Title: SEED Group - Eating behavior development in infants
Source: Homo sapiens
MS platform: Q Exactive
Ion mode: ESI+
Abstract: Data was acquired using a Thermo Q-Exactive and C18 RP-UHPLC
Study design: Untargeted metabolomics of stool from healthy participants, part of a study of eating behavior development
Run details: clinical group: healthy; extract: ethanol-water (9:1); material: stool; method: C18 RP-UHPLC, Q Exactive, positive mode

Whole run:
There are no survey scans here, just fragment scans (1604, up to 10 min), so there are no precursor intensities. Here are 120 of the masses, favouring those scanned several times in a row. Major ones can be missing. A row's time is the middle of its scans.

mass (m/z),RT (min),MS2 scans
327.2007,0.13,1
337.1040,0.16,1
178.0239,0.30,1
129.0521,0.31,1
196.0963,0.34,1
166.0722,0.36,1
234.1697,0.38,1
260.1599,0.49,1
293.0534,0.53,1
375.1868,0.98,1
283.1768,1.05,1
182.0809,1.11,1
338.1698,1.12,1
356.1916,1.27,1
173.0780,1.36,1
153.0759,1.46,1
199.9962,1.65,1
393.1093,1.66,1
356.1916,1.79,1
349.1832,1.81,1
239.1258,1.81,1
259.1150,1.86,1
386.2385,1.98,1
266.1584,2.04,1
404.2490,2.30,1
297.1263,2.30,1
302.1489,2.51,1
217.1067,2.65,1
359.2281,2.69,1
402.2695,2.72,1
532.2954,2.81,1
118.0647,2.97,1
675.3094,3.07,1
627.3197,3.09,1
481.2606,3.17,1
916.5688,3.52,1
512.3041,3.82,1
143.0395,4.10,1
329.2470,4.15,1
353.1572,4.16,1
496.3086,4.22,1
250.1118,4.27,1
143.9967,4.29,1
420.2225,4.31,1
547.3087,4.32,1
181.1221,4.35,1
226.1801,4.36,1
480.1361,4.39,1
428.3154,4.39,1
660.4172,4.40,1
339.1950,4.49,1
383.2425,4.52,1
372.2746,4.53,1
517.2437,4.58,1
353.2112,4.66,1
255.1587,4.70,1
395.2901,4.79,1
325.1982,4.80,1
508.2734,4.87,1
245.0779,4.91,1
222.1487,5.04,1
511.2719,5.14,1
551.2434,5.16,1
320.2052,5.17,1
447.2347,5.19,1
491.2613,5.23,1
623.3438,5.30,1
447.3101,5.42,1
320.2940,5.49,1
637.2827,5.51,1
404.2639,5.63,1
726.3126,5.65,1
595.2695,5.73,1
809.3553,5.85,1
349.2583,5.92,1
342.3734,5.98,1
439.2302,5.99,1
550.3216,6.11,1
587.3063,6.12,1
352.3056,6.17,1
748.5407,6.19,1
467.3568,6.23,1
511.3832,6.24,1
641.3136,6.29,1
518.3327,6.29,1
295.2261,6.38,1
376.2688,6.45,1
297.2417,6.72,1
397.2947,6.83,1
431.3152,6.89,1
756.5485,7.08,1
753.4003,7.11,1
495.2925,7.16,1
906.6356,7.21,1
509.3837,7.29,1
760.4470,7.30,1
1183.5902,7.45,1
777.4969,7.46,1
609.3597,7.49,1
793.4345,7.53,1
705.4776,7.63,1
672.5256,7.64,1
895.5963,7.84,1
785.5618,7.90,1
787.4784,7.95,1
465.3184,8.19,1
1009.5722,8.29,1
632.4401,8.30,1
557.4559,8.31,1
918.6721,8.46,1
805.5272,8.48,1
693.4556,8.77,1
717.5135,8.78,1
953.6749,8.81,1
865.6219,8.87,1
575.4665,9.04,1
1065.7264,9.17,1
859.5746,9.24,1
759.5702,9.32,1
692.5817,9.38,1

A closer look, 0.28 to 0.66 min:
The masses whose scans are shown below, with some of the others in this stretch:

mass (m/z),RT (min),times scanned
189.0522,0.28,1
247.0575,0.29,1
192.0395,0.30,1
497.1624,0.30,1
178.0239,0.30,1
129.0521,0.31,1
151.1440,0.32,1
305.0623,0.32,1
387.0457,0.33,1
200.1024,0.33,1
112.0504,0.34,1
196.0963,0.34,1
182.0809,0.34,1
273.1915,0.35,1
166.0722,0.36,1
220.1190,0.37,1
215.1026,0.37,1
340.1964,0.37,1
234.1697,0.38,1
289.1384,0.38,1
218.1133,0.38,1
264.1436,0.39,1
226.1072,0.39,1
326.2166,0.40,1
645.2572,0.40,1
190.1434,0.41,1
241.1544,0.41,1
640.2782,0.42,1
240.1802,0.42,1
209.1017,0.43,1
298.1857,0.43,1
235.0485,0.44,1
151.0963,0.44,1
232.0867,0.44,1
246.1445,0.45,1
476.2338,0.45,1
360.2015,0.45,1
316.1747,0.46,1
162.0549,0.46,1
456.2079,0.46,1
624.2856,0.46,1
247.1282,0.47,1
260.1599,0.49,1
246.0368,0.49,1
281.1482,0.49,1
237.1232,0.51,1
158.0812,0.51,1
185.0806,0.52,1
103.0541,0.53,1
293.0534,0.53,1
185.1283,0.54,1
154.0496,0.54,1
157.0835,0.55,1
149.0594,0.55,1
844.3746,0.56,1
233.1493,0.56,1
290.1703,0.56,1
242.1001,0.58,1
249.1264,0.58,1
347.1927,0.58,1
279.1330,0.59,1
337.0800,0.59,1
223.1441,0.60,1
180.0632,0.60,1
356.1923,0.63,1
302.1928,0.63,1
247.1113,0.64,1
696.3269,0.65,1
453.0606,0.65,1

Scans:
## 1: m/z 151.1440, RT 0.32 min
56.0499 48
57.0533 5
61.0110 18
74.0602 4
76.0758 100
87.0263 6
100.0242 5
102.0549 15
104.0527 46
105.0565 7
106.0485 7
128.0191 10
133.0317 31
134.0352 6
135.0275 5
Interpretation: Ion formula C6H19N2O2+; adduct and structure open. Estimated probability 0.96.
Peak formulas, by exact mass:
- 56.0499: C3H6N+
- 74.0602: C3H8NO+
- 76.0758: C3H10NO+ (C3H9NO lost)

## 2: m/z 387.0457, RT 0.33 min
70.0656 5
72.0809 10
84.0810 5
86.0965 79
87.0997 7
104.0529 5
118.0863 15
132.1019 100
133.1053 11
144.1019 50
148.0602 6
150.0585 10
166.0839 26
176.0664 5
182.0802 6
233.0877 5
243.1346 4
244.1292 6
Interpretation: Fragments with one fitting formula: 144.1019 C7H14NO2+, 132.1019 C6H14NO2+, 118.0863 C5H12NO2+, 86.0965 C5H12N+, 72.0809 C4H10N+, 70.0656 C4H8N+. Formula candidates: C12H16N2NaO9S+ 0.33.

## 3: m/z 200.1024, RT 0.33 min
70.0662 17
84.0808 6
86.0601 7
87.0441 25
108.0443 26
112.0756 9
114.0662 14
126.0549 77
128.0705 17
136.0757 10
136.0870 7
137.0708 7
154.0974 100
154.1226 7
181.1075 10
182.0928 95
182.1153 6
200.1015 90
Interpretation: Ion formula probably C8H14N3O3+. Estimated probability 0.89.
Structure candidates for C8H13N3O3 [M+H]+, most likely first:
- 2-(2-hydroxyethylamino)-3-(1H-imidazol-5-yl)propanoic acid, O=C(O)C(Cc1cnc[nH]1)NCCO, p=11%
- 4-(2-imino-3-methyl-5-oxoimidazolidin-1-yl)butanoic acid, CN1CC(=O)N(CCCC(=O)O)C1=N, p=8%
- other, p=81%
Peak formulas, by exact mass:
- 84.0808: C5H10N+ (C3H4N2O3 lost)
- 86.0601: C4H8NO+ (C4H6N2O2 lost)
- 87.0441: C4H7O2+ (C4H7N3O lost)
- 108.0443: C6H6NO+ (C2H8N2O2 lost)
- 112.0756: C6H10NO+ (C2H4N2O2 lost)
- 114.0662: C4H8N3O+ (C4H6O2 lost)
- 126.0549: C6H8NO2+ (C2H6N2O lost)
- 128.0705: C6H10NO2+ (C2H4N2O lost)
- 136.0870: C7H10N3+ (CH2O2 + H2O lost)
- 137.0708: C7H9N2O+ (CH5NO2 lost)
- 154.0974: C7H12N3O+ (CH2O2 lost)
- 182.0928: C8H12N3O2+ (H2O lost)
- 200.1015: C8H14N3O3+ precursor

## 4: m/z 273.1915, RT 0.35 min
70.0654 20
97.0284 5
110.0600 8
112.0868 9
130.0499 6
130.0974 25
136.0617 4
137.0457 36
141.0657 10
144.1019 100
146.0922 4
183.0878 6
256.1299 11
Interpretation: Ion formula probably C12H25N4O3+. Estimated probability 0.60.
Peak formulas, by exact mass:
- 70.0654: C4H8N+
- 97.0284: C5H5O2+ (C7H20N4O lost)
- 110.0600: C6H8NO+ (C6H17N3O2 lost)
- 112.0868: C5H10N3+ (C7H15NO3 lost)
- 130.0499: C5H8NO3+ (C7H17N3 lost)
- 130.0974: C5H12N3O+ (C7H13NO2 lost)
- 137.0457: C5H5N4O+
- 141.0657: C6H9N2O2+ (C6H16N2O lost)
- 144.1019: C7H14NO2+ (C5H11N3O lost)
- 146.0922: C5H12N3O2+ (C7H13NO lost)

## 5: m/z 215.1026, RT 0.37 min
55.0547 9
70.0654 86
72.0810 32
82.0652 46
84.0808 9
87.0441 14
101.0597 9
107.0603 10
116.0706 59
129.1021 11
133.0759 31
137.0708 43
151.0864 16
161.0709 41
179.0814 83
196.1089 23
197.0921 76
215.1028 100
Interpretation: Ion formula C9H15N2O4+; adduct and structure open. Estimated probability 0.97.
Peak formulas, by exact mass:
- 55.0547: C4H7+ (C5H8N2O4 lost)
- 70.0654: C4H8N+ (C5H7NO4 lost)
- 72.0810: C4H10N+ (C5H5NO4 lost)
- 82.0652: C5H8N+ (C4H7NO4 lost)
- 84.0808: C5H10N+ (C4H5NO4 lost)
- 87.0441: C4H7O2+ (C5H8N2O2 lost)
- 101.0597: C5H9O2+ (C4H6N2O2 lost)
- 107.0603: C6H7N2+ (C3H8O4 lost)
- 116.0706: C5H10NO2+ (C4H5NO2 lost)
- 129.1021: C6H13N2O+ (C3H2O3 lost)
- 137.0708: C7H9N2O+ (C2H6O3 lost)
- 151.0864: C8H11N2O+ (CH2O2 + H2O lost)
- 161.0709: C9H9N2O+ (3 H2O lost)
- 179.0814: C9H11N2O2+ (2 H2O lost)
- 197.0921: C9H13N2O3+ (H2O lost)
- 215.1028: C9H15N2O4+ precursor

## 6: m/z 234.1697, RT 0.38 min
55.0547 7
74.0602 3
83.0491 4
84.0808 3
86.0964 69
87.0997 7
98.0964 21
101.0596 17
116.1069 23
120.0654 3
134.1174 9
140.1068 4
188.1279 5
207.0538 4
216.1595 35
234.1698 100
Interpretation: C11H24NO4+; most likely C11H23NO4 as [M+H]+. No structure assigned. Estimated probability 0.83.
Peak formulas, by exact mass:
- 55.0547: C4H7+ (C7H17NO4 lost)
- 74.0602: C3H8NO+ (C8H16O3 lost)
- 83.0491: C5H7O+
- 84.0808: C5H10N+ (C6H14O4 lost)
- 86.0964: C5H12N+ (C6H12O4 lost)
- 98.0964: C6H12N+ (C5H12O4 lost)
- 101.0596: C5H9O2+ (C6H15NO2 lost)
- 116.1069: C6H14NO+ (C5H10O3 lost)
- 120.0654: C4H10NO3+ (C7H14O lost)
- 134.1174: C6H16NO2+ (C5H8O2 lost)
- 140.1068: C8H14NO+
- 188.1279: C9H18NO3+ (C2H6O lost)
- 216.1595: C11H22NO3+ (H2O lost)
- 234.1698: C11H24NO4+ precursor

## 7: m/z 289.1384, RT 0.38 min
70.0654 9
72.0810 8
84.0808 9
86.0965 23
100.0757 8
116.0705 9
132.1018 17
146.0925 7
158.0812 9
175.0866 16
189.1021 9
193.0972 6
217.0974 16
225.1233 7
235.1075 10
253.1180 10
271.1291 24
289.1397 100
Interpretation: C12H21N2O6+; most likely C12H20N2O6 as [M+H]+. No structure assigned. Estimated probability 0.93. Class: Diazines.
Structure candidates for C12H20N2O6 [M+H]+, most likely first:
- 4-[6-(2,3,4-trihydroxybutyl)pyrazin-2-yl]butane-1,2,3-triol, OCC(O)C(O)Cc1cncc(CC(O)C(O)CO)n1, p=8%
- 4-[5-(2,3,4-trihydroxybutyl)pyrazin-2-yl]butane-1,2,3-triol, OCC(O)C(O)Cc1cnc(CC(O)C(O)CO)cn1 (in silico), p=5%
- 1-[5-(3,4-dihydroxybutyl)pyrazin-2-yl]butane-1,2,3,4-tetrol, OCC(O)CCc1cnc(C(O)C(O)C(O)CO)cn1, p=5%
- other, p=82%
Peak formulas, by exact mass:
- 70.0654: C4H8N+
- 72.0810: C4H10N+
- 84.0808: C5H10N+
- 86.0965: C5H12N+
- 100.0757: C5H10NO+ (C7H11NO5 lost)
- 116.0705: C5H10NO2+ (C7H11NO4 lost)
- 132.1018: C6H14NO2+ (C6H7NO4 lost)
- 158.0812: C7H12NO3+ (C5H9NO3 lost)
- 175.0866: C10H11N2O+
- 189.1021: C11H13N2O+
- 193.0972: C10H13N2O2+
- 217.0974: C12H13N2O2+
- 225.1233: C11H17N2O3+ (CH2O2 + H2O lost)
- 235.1075: C12H15N2O3+ (3 H2O lost)
- 253.1180: C12H17N2O4+ (2 H2O lost)
- 271.1291: C12H19N2O5+ (H2O lost)
- 289.1397: C12H21N2O6+ precursor

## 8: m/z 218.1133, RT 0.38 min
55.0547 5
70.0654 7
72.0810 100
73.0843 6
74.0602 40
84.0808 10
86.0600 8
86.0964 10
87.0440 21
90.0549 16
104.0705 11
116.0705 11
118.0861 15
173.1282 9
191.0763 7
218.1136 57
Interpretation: C8H16N3O4+; most likely C8H15N3O4 as [M+H]+. No structure assigned. Estimated probability 0.98. Class: Carboxylic acids and derivatives.
Peak formulas, by exact mass:
- 55.0547: C4H7+ (C4H9N3O4 lost)
- 70.0654: C4H8N+ (C4H8N2O4 lost)
- 72.0810: C4H10N+ (C4H6N2O4 lost)
- 74.0602: C3H8NO+ (C5H8N2O3 lost)
- 84.0808: C5H10N+ (C3H6N2O4 lost)
- 86.0600: C4H8NO+ (C4H8N2O3 lost)
- 86.0964: C5H12N+ (C3H4N2O4 lost)
- 87.0440: C4H7O2+ (C4H9N3O2 lost)
- 90.0549: C3H8NO2+ (C5H8N2O2 lost)
- 104.0705: C4H10NO2+ (C4H6N2O2 lost)
- 116.0705: C5H10NO2+ (C3H6N2O2 lost)
- 118.0861: C5H12NO2+ (C3H4N2O2 lost)
- 218.1136: C8H16N3O4+ precursor

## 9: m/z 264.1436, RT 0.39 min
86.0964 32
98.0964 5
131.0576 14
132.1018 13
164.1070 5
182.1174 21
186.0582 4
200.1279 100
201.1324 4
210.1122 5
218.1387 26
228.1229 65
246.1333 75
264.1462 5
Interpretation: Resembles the [M+H]+ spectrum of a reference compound (CC(C)CC(NC(C=O)C(O)C(O)C(O)CO)C(=O)O, m/z 294.1547); the precursor differs by -CH2O. So [M+H]+ of C11H21NO6. The scaffold is a hypothesis.
Peak formulas, by exact mass:
- 86.0964: C5H12N+ (C6H10O6 lost)
- 98.0964: C6H12N+ (C5H10O6 lost)
- 132.1018: C6H14NO2+ (C5H8O4 lost)
- 164.1070: C10H14NO+
- 182.1174: C10H16NO2+
- 200.1279: C10H18NO3+ (CH2O2 + H2O lost)
- 210.1122: C11H16NO3+ (3 H2O lost)
- 218.1387: C10H20NO4+ (CH2O2 lost)
- 228.1229: C11H18NO4+ (2 H2O lost)
- 246.1333: C11H20NO5+ (H2O lost)
- 264.1462: C11H22NO6+ precursor

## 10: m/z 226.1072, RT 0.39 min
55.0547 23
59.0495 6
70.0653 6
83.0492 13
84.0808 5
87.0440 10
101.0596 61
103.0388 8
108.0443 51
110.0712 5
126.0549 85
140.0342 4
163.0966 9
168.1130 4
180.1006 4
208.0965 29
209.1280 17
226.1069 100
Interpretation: C11H16NO4+; most likely C11H15NO4 as [M+H]+. No structure assigned. Estimated probability 0.85.
Peak formulas, by exact mass:
- 55.0547: C4H7+ (C7H9NO4 lost)
- 59.0495: C3H7O+ (C8H9NO3 lost)
- 70.0653: C4H8N+ (C7H8O4 lost)
- 83.0492: C5H7O+ (C6H9NO3 lost)
- 84.0808: C5H10N+ (C6H6O4 lost)
- 87.0440: C4H7O2+ (C7H9NO2 lost)
- 101.0596: C5H9O2+ (C6H7NO2 lost)
- 103.0388: C4H7O3+ (C7H9NO lost)
- 108.0443: C6H6NO+ (C5H10O3 lost)
- 126.0549: C6H8NO2+ (C5H8O2 lost)
- 140.0342: C6H6NO3+ (C5H10O lost)
- 208.0965: C11H14NO3+ (H2O lost)
- 226.1069: C11H16NO4+ precursor

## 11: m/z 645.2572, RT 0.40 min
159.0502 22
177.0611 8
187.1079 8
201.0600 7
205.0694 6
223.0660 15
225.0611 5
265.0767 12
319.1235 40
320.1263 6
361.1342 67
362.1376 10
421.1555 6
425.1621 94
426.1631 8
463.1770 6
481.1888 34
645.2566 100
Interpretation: Unassigned.

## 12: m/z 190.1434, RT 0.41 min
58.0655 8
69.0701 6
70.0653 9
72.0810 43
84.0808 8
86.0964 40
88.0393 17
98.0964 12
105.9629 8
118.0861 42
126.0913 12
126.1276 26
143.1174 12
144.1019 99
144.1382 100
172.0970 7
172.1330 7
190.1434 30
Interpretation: C9H20NO3+; most likely C9H19NO3 as [M+H]+. No structure assigned. Estimated probability 0.87.
Peak formulas, by exact mass:
- 58.0655: C3H8N+ (C6H12O3 lost)
- 69.0701: C5H9+ (C4H11NO3 lost)
- 70.0653: C4H8N+ (C5H12O3 lost)
- 72.0810: C4H10N+ (C5H10O3 lost)
- 84.0808: C5H10N+ (C4H10O3 lost)
- 86.0964: C5H12N+ (C4H8O3 lost)
- 88.0393: C3H6NO2+ (C6H14O lost)
- 98.0964: C6H12N+ (C3H8O3 lost)
- 118.0861: C5H12NO2+ (C4H8O lost)
- 126.0913: C7H12NO+
- 126.1276: C8H16N+ (CH2O2 + H2O lost)
- 144.1019: C7H14NO2+ (C2H6O lost)
- 144.1382: C8H18NO+ (CH2O2 lost)
- 172.1330: C9H18NO2+ (H2O lost)
- 190.1434: C9H20NO3+ precursor

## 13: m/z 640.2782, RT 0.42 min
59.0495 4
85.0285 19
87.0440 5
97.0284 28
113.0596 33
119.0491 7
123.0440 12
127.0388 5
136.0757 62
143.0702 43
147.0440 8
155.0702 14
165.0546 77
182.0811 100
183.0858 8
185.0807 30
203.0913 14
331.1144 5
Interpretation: Fragments with one fitting formula: 155.0702 C8H11O3+, 143.0702 C7H11O3+, 136.0757 C8H10NO+, 123.0440 C7H7O2+, 113.0596 C6H9O2+, 97.0284 C5H5O2+, 87.0440 C4H7O2+, 85.0285 C4H5O2+.

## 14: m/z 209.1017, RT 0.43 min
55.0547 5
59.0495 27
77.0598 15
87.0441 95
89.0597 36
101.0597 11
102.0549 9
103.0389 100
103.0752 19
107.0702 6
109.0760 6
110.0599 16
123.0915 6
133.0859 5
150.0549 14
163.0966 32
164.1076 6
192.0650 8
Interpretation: Ion formula C8H17O6+; adduct and structure open. Estimated probability 1.00.
Peak formulas, by exact mass:
- 55.0547: C4H7+ (C4H10O6 lost)
- 59.0495: C3H7O+ (C5H10O5 lost)
- 77.0598: C3H9O2+ (C5H8O4 lost)
- 87.0441: C4H7O2+ (C4H10O4 lost)
- 89.0597: C4H9O2+ (C4H8O4 lost)
- 101.0597: C5H9O2+ (C3H8O4 lost)
- 103.0389: C4H7O3+ (C4H10O3 lost)
- 103.0752: C5H11O2+ (C3H6O4 lost)
- 107.0702: C4H11O3+ (C4H6O3 lost)
- 163.0966: C7H15O4+ (CH2O2 lost)

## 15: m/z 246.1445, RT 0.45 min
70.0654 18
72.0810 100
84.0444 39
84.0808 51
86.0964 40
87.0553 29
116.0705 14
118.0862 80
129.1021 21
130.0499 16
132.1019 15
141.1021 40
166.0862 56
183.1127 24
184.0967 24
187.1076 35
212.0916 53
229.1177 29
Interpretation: C10H20N3O4+; most likely C10H19N3O4 as [M+H]+. No structure assigned. Estimated probability 0.98. Class: Carboxylic acids and derivatives.
Peak formulas, by exact mass:
- 70.0654: C4H8N+ (C6H12N2O4 lost)
- 72.0810: C4H10N+ (C6H10N2O4 lost)
- 84.0444: C4H6NO+ (C6H14N2O3 lost)
- 84.0808: C5H10N+ (C5H10N2O4 lost)
- 86.0964: C5H12N+ (C5H8N2O4 lost)
- 87.0553: C3H7N2O+ (C7H13NO3 lost)
- 116.0705: C5H10NO2+ (C5H10N2O2 lost)
- 118.0862: C5H12NO2+ (C5H8N2O2 lost)
- 129.1021: C6H13N2O+ (C4H7NO3 lost)
- 130.0499: C5H8NO3+ (C5H12N2O lost)
- 132.1019: C6H14NO2+ (C4H6N2O2 lost)
- 141.1021: C7H13N2O+ (C3H7NO3 lost)
- 166.0862: C9H12NO2+
- 183.1127: C9H15N2O2+ (CH5NO2 lost)
- 184.0967: C9H14NO3+ (CH6N2O lost)
- 187.1076: C8H15N2O3+ (C2H5NO lost)
- 229.1177: C10H17N2O4+ (NH3 lost)

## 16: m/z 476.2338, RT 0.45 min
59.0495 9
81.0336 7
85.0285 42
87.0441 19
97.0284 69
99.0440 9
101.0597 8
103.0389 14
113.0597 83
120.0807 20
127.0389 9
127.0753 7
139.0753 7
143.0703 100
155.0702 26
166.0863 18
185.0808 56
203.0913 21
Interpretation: C18H38NO13+; most likely C18H34O13 as [M+NH4]+. No structure assigned. Estimated probability 0.87.
Peak formulas, by exact mass:
- 59.0495: C3H7O+
- 81.0336: C5H5O+
- 85.0285: C4H5O2+
- 87.0441: C4H7O2+
- 97.0284: C5H5O2+
- 99.0440: C5H7O2+
- 101.0597: C5H9O2+
- 103.0389: C4H7O3+
- 113.0597: C6H9O2+
- 127.0389: C6H7O3+
- 127.0753: C7H11O2+
- 139.0753: C8H11O2+
- 143.0703: C7H11O3+
- 155.0702: C8H11O3+
- 166.0863: C9H12NO2+
- 185.0808: C9H13O4+
- 203.0913: C9H15O5+

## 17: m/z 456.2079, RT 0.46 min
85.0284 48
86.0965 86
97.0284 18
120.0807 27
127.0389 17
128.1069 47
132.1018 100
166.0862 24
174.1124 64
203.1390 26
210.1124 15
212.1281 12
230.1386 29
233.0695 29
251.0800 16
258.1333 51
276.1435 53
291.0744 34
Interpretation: C18H34NO12+; most likely C18H33NO12 as [M+H]+. No structure assigned. Estimated probability 0.95.
Structure candidates for C18H33NO12 [M+H]+, most likely first:
- CC(C)CC(NC1OC(CO)C(OC2OC(CO)C(O)C(O)C2O)C(O)C1O)C(=O)O, p=16%
- other, p=84%
Peak formulas, by exact mass:
- 85.0284: C4H5O2+
- 86.0965: C5H12N+
- 97.0284: C5H5O2+
- 120.0807: C8H10N+
- 127.0389: C6H7O3+
- 128.1069: C7H14NO+
- 132.1018: C6H14NO2+
- 166.0862: C9H12NO2+
- 174.1124: C8H16NO3+
- 210.1124: C11H16NO3+
- 212.1281: C11H18NO3+
- 230.1386: C11H20NO4+
- 258.1333: C12H20NO5+ (C6H14O7 lost)
- 276.1435: C12H22NO6+ (C6H12O6 lost)

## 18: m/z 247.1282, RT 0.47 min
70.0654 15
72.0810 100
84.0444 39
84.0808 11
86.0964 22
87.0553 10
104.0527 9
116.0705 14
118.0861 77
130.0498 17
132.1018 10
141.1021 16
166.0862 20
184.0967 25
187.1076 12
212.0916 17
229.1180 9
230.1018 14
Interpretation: C10H19N2O5+; most likely C10H18N2O5 as [M+H]+. No structure assigned. Estimated probability 0.97. Class: Carboxylic acids and derivatives.
Structure candidates for C10H18N2O5 [M+H]+, most likely first:
- gamma-glutamylvaline, CC(C)C(NC(=O)CCC(N)C(=O)O)C(=O)O, p=23%
- 2-amino-5-[[(1S)-1-carboxybutyl]amino]-5-oxopentanoic acid, CCCC(NC(=O)CCC(N)C(=O)O)C(=O)O, p=17%
- other, p=60%
Peak formulas, by exact mass:
- 70.0654: C4H8N+ (C6H11NO5 lost)
- 72.0810: C4H10N+ (C6H9NO5 lost)
- 84.0444: C4H6NO+ (C6H13NO4 lost)
- 84.0808: C5H10N+ (C5H9NO5 lost)
- 86.0964: C5H12N+ (C5H7NO5 lost)
- 87.0553: C3H7N2O+ (C7H12O4 lost)
- 116.0705: C5H10NO2+ (C5H9NO3 lost)
- 118.0861: C5H12NO2+ (C5H7NO3 lost)
- 130.0498: C5H8NO3+ (C5H11NO2 lost)
- 132.1018: C6H14NO2+ (C4H5NO3 lost)
- 141.1021: C7H13N2O+ (C3H6O4 lost)
- 166.0862: C9H12NO2+
- 184.0967: C9H14NO3+ (CH5NO2 lost)
- 187.1076: C8H15N2O3+ (C2H4O2 lost)
- 212.0916: C10H14NO4+ (H2O + NH3 lost)
- 229.1180: C10H17N2O4+ (H2O lost)
- 230.1018: C10H16NO5+ (NH3 lost)

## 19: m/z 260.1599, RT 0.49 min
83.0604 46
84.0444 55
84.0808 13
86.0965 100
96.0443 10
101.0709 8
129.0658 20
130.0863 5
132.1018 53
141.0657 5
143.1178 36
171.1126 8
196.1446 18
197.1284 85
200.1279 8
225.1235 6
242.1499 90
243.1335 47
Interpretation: C11H22N3O4+; most likely C11H21N3O4 as [M+H]+. No structure assigned. Estimated probability 0.97. Class: Carboxylic acids and derivatives.
Structure candidates for C11H21N3O4 [M+H]+, most likely first:
- Gln-Ile, CCC(C)C(NC(=O)C(N)CCC(N)=O)C(=O)O, p=10%
- Gln-Leu, CC(C)CC(NC(=O)C(N)CCC(N)=O)C(=O)O, p=6%
- other, p=84%
Peak formulas, by exact mass:
- 83.0604: C4H7N2+ (C7H15NO4 lost)
- 84.0444: C4H6NO+ (C7H16N2O3 lost)
- 84.0808: C5H10N+ (C6H12N2O4 lost)
- 86.0965: C5H12N+ (C6H10N2O4 lost)
- 96.0443: C5H6NO+ (C6H16N2O3 lost)
- 101.0709: C4H9N2O+ (C7H13NO3 lost)
- 129.0658: C5H9N2O2+ (C6H13NO2 lost)
- 130.0863: C6H12NO2+ (C5H10N2O2 lost)
- 132.1018: C6H14NO2+ (C5H8N2O2 lost)
- 141.0657: C6H9N2O2+ (C5H13NO2 lost)
- 143.1178: C7H15N2O+ (C4H7NO3 lost)
- 171.1126: C8H15N2O2+ (C3H7NO2 lost)
- 196.1446: C10H18N3O+ (CH2O2 + H2O lost)
- 197.1284: C10H17N2O2+ (CH5NO2 lost)
- 200.1279: C10H18NO3+ (CH4N2O lost)
- 225.1235: C11H17N2O3+ (H2O + NH3 lost)
- 242.1499: C11H20N3O3+ (H2O lost)
- 243.1335: C11H19N2O4+ (NH3 lost)

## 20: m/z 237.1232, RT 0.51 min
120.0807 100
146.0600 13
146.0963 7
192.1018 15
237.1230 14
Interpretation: C12H17N2O3+; most likely C12H16N2O3 as [M+H]+. No structure assigned. Estimated probability 0.93. Class: Carboxylic acids and derivatives.
Peak formulas, by exact mass:
- 120.0807: C8H10N+ (C4H7NO3 lost)
- 146.0600: C9H8NO+ (C3H9NO2 lost)
- 146.0963: C10H12N+ (C2H5NO3 lost)
- 192.1018: C11H14NO2+ (CH3NO lost)
- 237.1230: C12H17N2O3+ precursor

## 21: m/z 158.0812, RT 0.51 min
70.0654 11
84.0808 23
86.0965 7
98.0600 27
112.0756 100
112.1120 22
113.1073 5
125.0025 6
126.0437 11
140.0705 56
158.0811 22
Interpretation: C7H12NO3+; most likely C7H11NO3 as [M+H]+. No structure assigned. Estimated probability 0.93.
Structure candidates for C7H11NO3 [M+H]+, most likely first:
- N-acetylproline, CC(=O)N1CCCC1C(=O)O, p=16%
- 1-(2-oxoethyl)pyrrolidine-2-carboxylic acid, O=CCN1CCCC1C(=O)O, p=7%
- other, p=77%
Peak formulas, by exact mass:
- 70.0654: C4H8N+ (C3H4O3 lost)
- 84.0808: C5H10N+ (C2H2O3 lost)
- 86.0965: C5H12N+ (C2O3 lost)
- 98.0600: C5H8NO+ (C2H4O2 lost)
- 112.0756: C6H10NO+ (CH2O2 lost)
- 140.0705: C7H10NO2+ (H2O lost)
- 158.0811: C7H12NO3+ precursor

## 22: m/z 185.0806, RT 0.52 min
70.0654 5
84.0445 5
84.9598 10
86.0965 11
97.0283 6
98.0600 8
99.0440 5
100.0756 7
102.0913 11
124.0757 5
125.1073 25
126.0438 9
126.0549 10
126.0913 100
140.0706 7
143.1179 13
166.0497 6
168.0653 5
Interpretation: Fragments with one fitting formula: 140.0706 C7H10NO2+, 126.0549 C6H8NO2+, 97.0283 C5H5O2+.

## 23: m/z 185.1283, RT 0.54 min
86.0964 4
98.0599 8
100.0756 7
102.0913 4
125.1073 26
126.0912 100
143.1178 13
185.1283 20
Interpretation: Ion formula C9H17N2O2+; adduct and structure open. Estimated probability 1.00.
Peak formulas, by exact mass:
- 86.0964: C5H12N+ (C4H5NO2 lost)
- 98.0599: C5H8NO+ (C4H9NO lost)
- 100.0756: C5H10NO+ (C4H7NO lost)
- 102.0913: C5H12NO+ (C4H5NO lost)
- 125.1073: C7H13N2+ (C2H4O2 lost)
- 126.0912: C7H12NO+ (C2H5NO lost)
- 143.1178: C7H15N2O+ (C2H2O lost)
- 185.1283: C9H17N2O2+ precursor

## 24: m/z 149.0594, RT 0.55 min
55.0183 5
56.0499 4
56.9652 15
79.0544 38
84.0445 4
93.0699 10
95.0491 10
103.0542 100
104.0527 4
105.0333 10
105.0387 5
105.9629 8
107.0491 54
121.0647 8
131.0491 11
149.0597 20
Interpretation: C9H9O2+; most likely C9H8O2 as [M+H]+. No structure assigned. Estimated probability 0.95.
Peak formulas, by exact mass:
- 55.0183: C3H3O+ (C6H6O lost)
- 79.0544: C6H7+ (C3H2O2 lost)
- 93.0699: C7H9+ (C2O2 lost)
- 95.0491: C6H7O+ (C3H2O lost)
- 103.0542: C8H7+ (CH2O2 lost)
- 105.0333: C7H5O+ (C2H4O lost)
- 107.0491: C7H7O+ (C2H2O lost)
- 121.0647: C8H9O+ (CO lost)
- 131.0491: C9H7O+ (H2O lost)
- 149.0597: C9H9O2+ precursor

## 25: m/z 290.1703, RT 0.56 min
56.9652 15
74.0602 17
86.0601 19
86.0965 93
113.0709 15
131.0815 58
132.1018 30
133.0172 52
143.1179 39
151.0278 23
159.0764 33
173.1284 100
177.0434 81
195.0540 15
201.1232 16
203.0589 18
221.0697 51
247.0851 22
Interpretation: C12H24N3O5+; most likely C12H23N3O5 as [M+H]+. No structure assigned. Estimated probability 0.95.
Structure candidates for C12H23N3O5 [M+H]+, most likely first:
- Ser-Ala-Ile, CCC(C)C(NC(=O)C(C)NC(=O)C(N)CO)C(=O)O, p=13%
- Ser-Ala-Leu, CC(C)CC(NC(=O)C(C)NC(=O)C(N)CO)C(=O)O, p=3%
- other, p=84%
Peak formulas, by exact mass:
- 74.0602: C3H8NO+
- 86.0601: C4H8NO+
- 86.0965: C5H12N+
- 113.0709: C5H9N2O+ (C7H15NO4 lost)
- 131.0815: C5H11N2O2+ (C7H13NO3 lost)
- 132.1018: C6H14NO2+ (C6H10N2O3 lost)
- 143.1179: C7H15N2O+ (C5H9NO4 lost)
- 159.0764: C6H11N2O3+ (C6H13NO2 lost)
- 173.1284: C8H17N2O2+ (C4H7NO3 lost)
- 201.1232: C9H17N2O3+ (C3H7NO2 lost)

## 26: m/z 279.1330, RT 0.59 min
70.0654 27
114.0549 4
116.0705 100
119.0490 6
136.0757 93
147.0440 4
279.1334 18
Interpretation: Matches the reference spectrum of tyrosyl-proline. Formula C14H18N2O4, ion [M+H]+, structure NC(Cc1ccc(O)cc1)C(=O)N1CCCC1C(=O)O. (Organic acids and derivatives > Carboxylic acids and derivatives).
Peak formulas, by exact mass:
- 70.0654: C4H8N+ pyrrolinium (proline/pyrrolidine immonium)
- 114.0549: C5H8NO2+ (*N1CCCC1C(=O)O)
- 116.0705: C5H10NO2+ (*N1CCCC1C(=O)O)
- 119.0490: C8H7O+ (C6H12N2O3 lost)
- 136.0757: C8H10NO+ tyrosine immonium
- 147.0440: C9H7O2+ (C5H12N2O2 lost)
- 279.1334: C14H19N2O4+ precursor

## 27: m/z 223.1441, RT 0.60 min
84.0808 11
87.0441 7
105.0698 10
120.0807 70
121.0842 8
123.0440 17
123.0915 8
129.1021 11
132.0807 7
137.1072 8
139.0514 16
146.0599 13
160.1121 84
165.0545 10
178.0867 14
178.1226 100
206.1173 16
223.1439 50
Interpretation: Ion formula C12H19N2O2+; adduct and structure open. Estimated probability 0.95.
Peak formulas, by exact mass:
- 84.0808: C5H10N+ (C7H9NO2 lost)
- 87.0441: C4H7O2+ (C8H12N2 lost)
- 105.0698: C8H9+ (C4H10N2O2 lost)
- 120.0807: C8H10N+ (C4H9NO2 lost)
- 123.0440: C7H7O2+ (C5H12N2 lost)
- 123.0915: C7H11N2+ (C5H8O2 lost)
- 129.1021: C6H13N2O+ (C6H6O lost)
- 132.0807: C9H10N+ (C3H9NO2 lost)
- 137.1072: C8H13N2+ (C4H6O2 lost)
- 146.0599: C9H8NO+
- 160.1121: C11H14N+ (CH5NO2 lost)
- 178.0867: C10H12NO2+ (C2H7N lost)
- 178.1226: C11H16NO+ (CH3NO lost)
- 206.1173: C12H16NO2+ (NH3 lost)
- 223.1439: C12H19N2O2+ precursor

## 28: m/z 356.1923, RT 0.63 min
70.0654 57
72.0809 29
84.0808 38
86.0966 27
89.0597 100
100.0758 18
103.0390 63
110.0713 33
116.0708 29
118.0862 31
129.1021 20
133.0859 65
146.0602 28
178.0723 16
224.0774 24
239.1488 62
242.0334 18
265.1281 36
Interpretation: Fragments with one fitting formula: 129.1021 C6H13N2O+, 118.0862 C5H12NO2+, 116.0708 C5H10NO2+, 110.0713 C5H8N3+, 103.0390 C4H7O3+, 100.0758 C5H10NO+, 89.0597 C4H9O2+, 86.0966 C5H12N+, 84.0808 C5H10N+, 72.0809 C4H10N+, 70.0654 C4H8N+. Formula candidates: C15H26N5O5+ 0.20; C14H30NO9+ 0.18.

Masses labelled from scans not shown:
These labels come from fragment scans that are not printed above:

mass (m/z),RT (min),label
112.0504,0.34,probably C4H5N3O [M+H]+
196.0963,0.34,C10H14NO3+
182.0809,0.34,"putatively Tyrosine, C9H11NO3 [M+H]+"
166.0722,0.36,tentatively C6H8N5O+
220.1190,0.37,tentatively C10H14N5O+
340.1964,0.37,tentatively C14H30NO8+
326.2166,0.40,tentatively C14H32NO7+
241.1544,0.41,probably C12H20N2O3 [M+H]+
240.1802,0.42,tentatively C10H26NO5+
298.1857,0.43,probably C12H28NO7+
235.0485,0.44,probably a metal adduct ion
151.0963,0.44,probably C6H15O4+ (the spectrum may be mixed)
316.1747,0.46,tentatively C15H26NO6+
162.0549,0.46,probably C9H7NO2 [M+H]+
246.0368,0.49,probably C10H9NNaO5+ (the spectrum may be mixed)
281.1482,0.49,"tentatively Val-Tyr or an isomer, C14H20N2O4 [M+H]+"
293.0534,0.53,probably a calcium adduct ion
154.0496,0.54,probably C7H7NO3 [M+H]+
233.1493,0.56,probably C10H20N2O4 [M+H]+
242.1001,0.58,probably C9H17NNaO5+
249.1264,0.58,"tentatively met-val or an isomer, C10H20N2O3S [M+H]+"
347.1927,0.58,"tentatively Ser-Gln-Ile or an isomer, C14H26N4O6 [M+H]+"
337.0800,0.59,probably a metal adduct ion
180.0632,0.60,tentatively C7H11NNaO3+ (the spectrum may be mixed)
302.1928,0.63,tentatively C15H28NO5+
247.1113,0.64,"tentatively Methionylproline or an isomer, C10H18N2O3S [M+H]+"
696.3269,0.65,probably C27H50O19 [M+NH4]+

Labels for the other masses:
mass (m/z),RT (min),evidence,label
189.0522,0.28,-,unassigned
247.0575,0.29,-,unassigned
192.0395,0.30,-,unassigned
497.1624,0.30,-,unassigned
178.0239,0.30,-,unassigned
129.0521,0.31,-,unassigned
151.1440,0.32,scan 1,C6H19N2O2+
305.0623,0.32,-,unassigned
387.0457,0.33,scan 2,unassigned
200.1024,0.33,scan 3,tentatively C8H14N3O3+
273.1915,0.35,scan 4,tentatively C12H25N4O3+
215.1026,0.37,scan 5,C9H15N2O4+
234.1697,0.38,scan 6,probably C11H23NO4 [M+H]+
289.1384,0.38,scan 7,probably C12H20N2O6 [M+H]+
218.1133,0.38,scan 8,probably C8H15N3O4 [M+H]+
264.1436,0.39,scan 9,probably C11H21NO6 [M+H]+
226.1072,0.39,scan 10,probably C11H15NO4 [M+H]+
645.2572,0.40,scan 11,unassigned
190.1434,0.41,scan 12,probably C9H19NO3 [M+H]+
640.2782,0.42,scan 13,unassigned
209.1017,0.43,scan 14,C8H17O6+
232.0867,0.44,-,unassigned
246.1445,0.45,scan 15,probably C10H19N3O4 [M+H]+
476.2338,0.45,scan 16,probably C18H34O13 [M+NH4]+
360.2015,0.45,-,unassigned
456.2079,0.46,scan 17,probably C18H33NO12 [M+H]+
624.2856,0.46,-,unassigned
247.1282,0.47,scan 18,probably C10H18N2O5 [M+H]+
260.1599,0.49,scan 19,probably C11H21N3O4 [M+H]+
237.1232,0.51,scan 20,probably C12H16N2O3 [M+H]+
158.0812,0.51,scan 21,probably C7H11NO3 [M+H]+
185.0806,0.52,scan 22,unassigned
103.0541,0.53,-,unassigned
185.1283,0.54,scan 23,C9H17N2O2+
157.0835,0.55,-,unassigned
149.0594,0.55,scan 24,probably C9H8O2 [M+H]+
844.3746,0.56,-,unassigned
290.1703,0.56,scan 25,probably C12H23N3O5 [M+H]+
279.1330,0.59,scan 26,"putatively tyrosyl-proline, C14H18N2O4 [M+H]+"
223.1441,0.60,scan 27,C12H19N2O2+
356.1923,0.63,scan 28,unassigned
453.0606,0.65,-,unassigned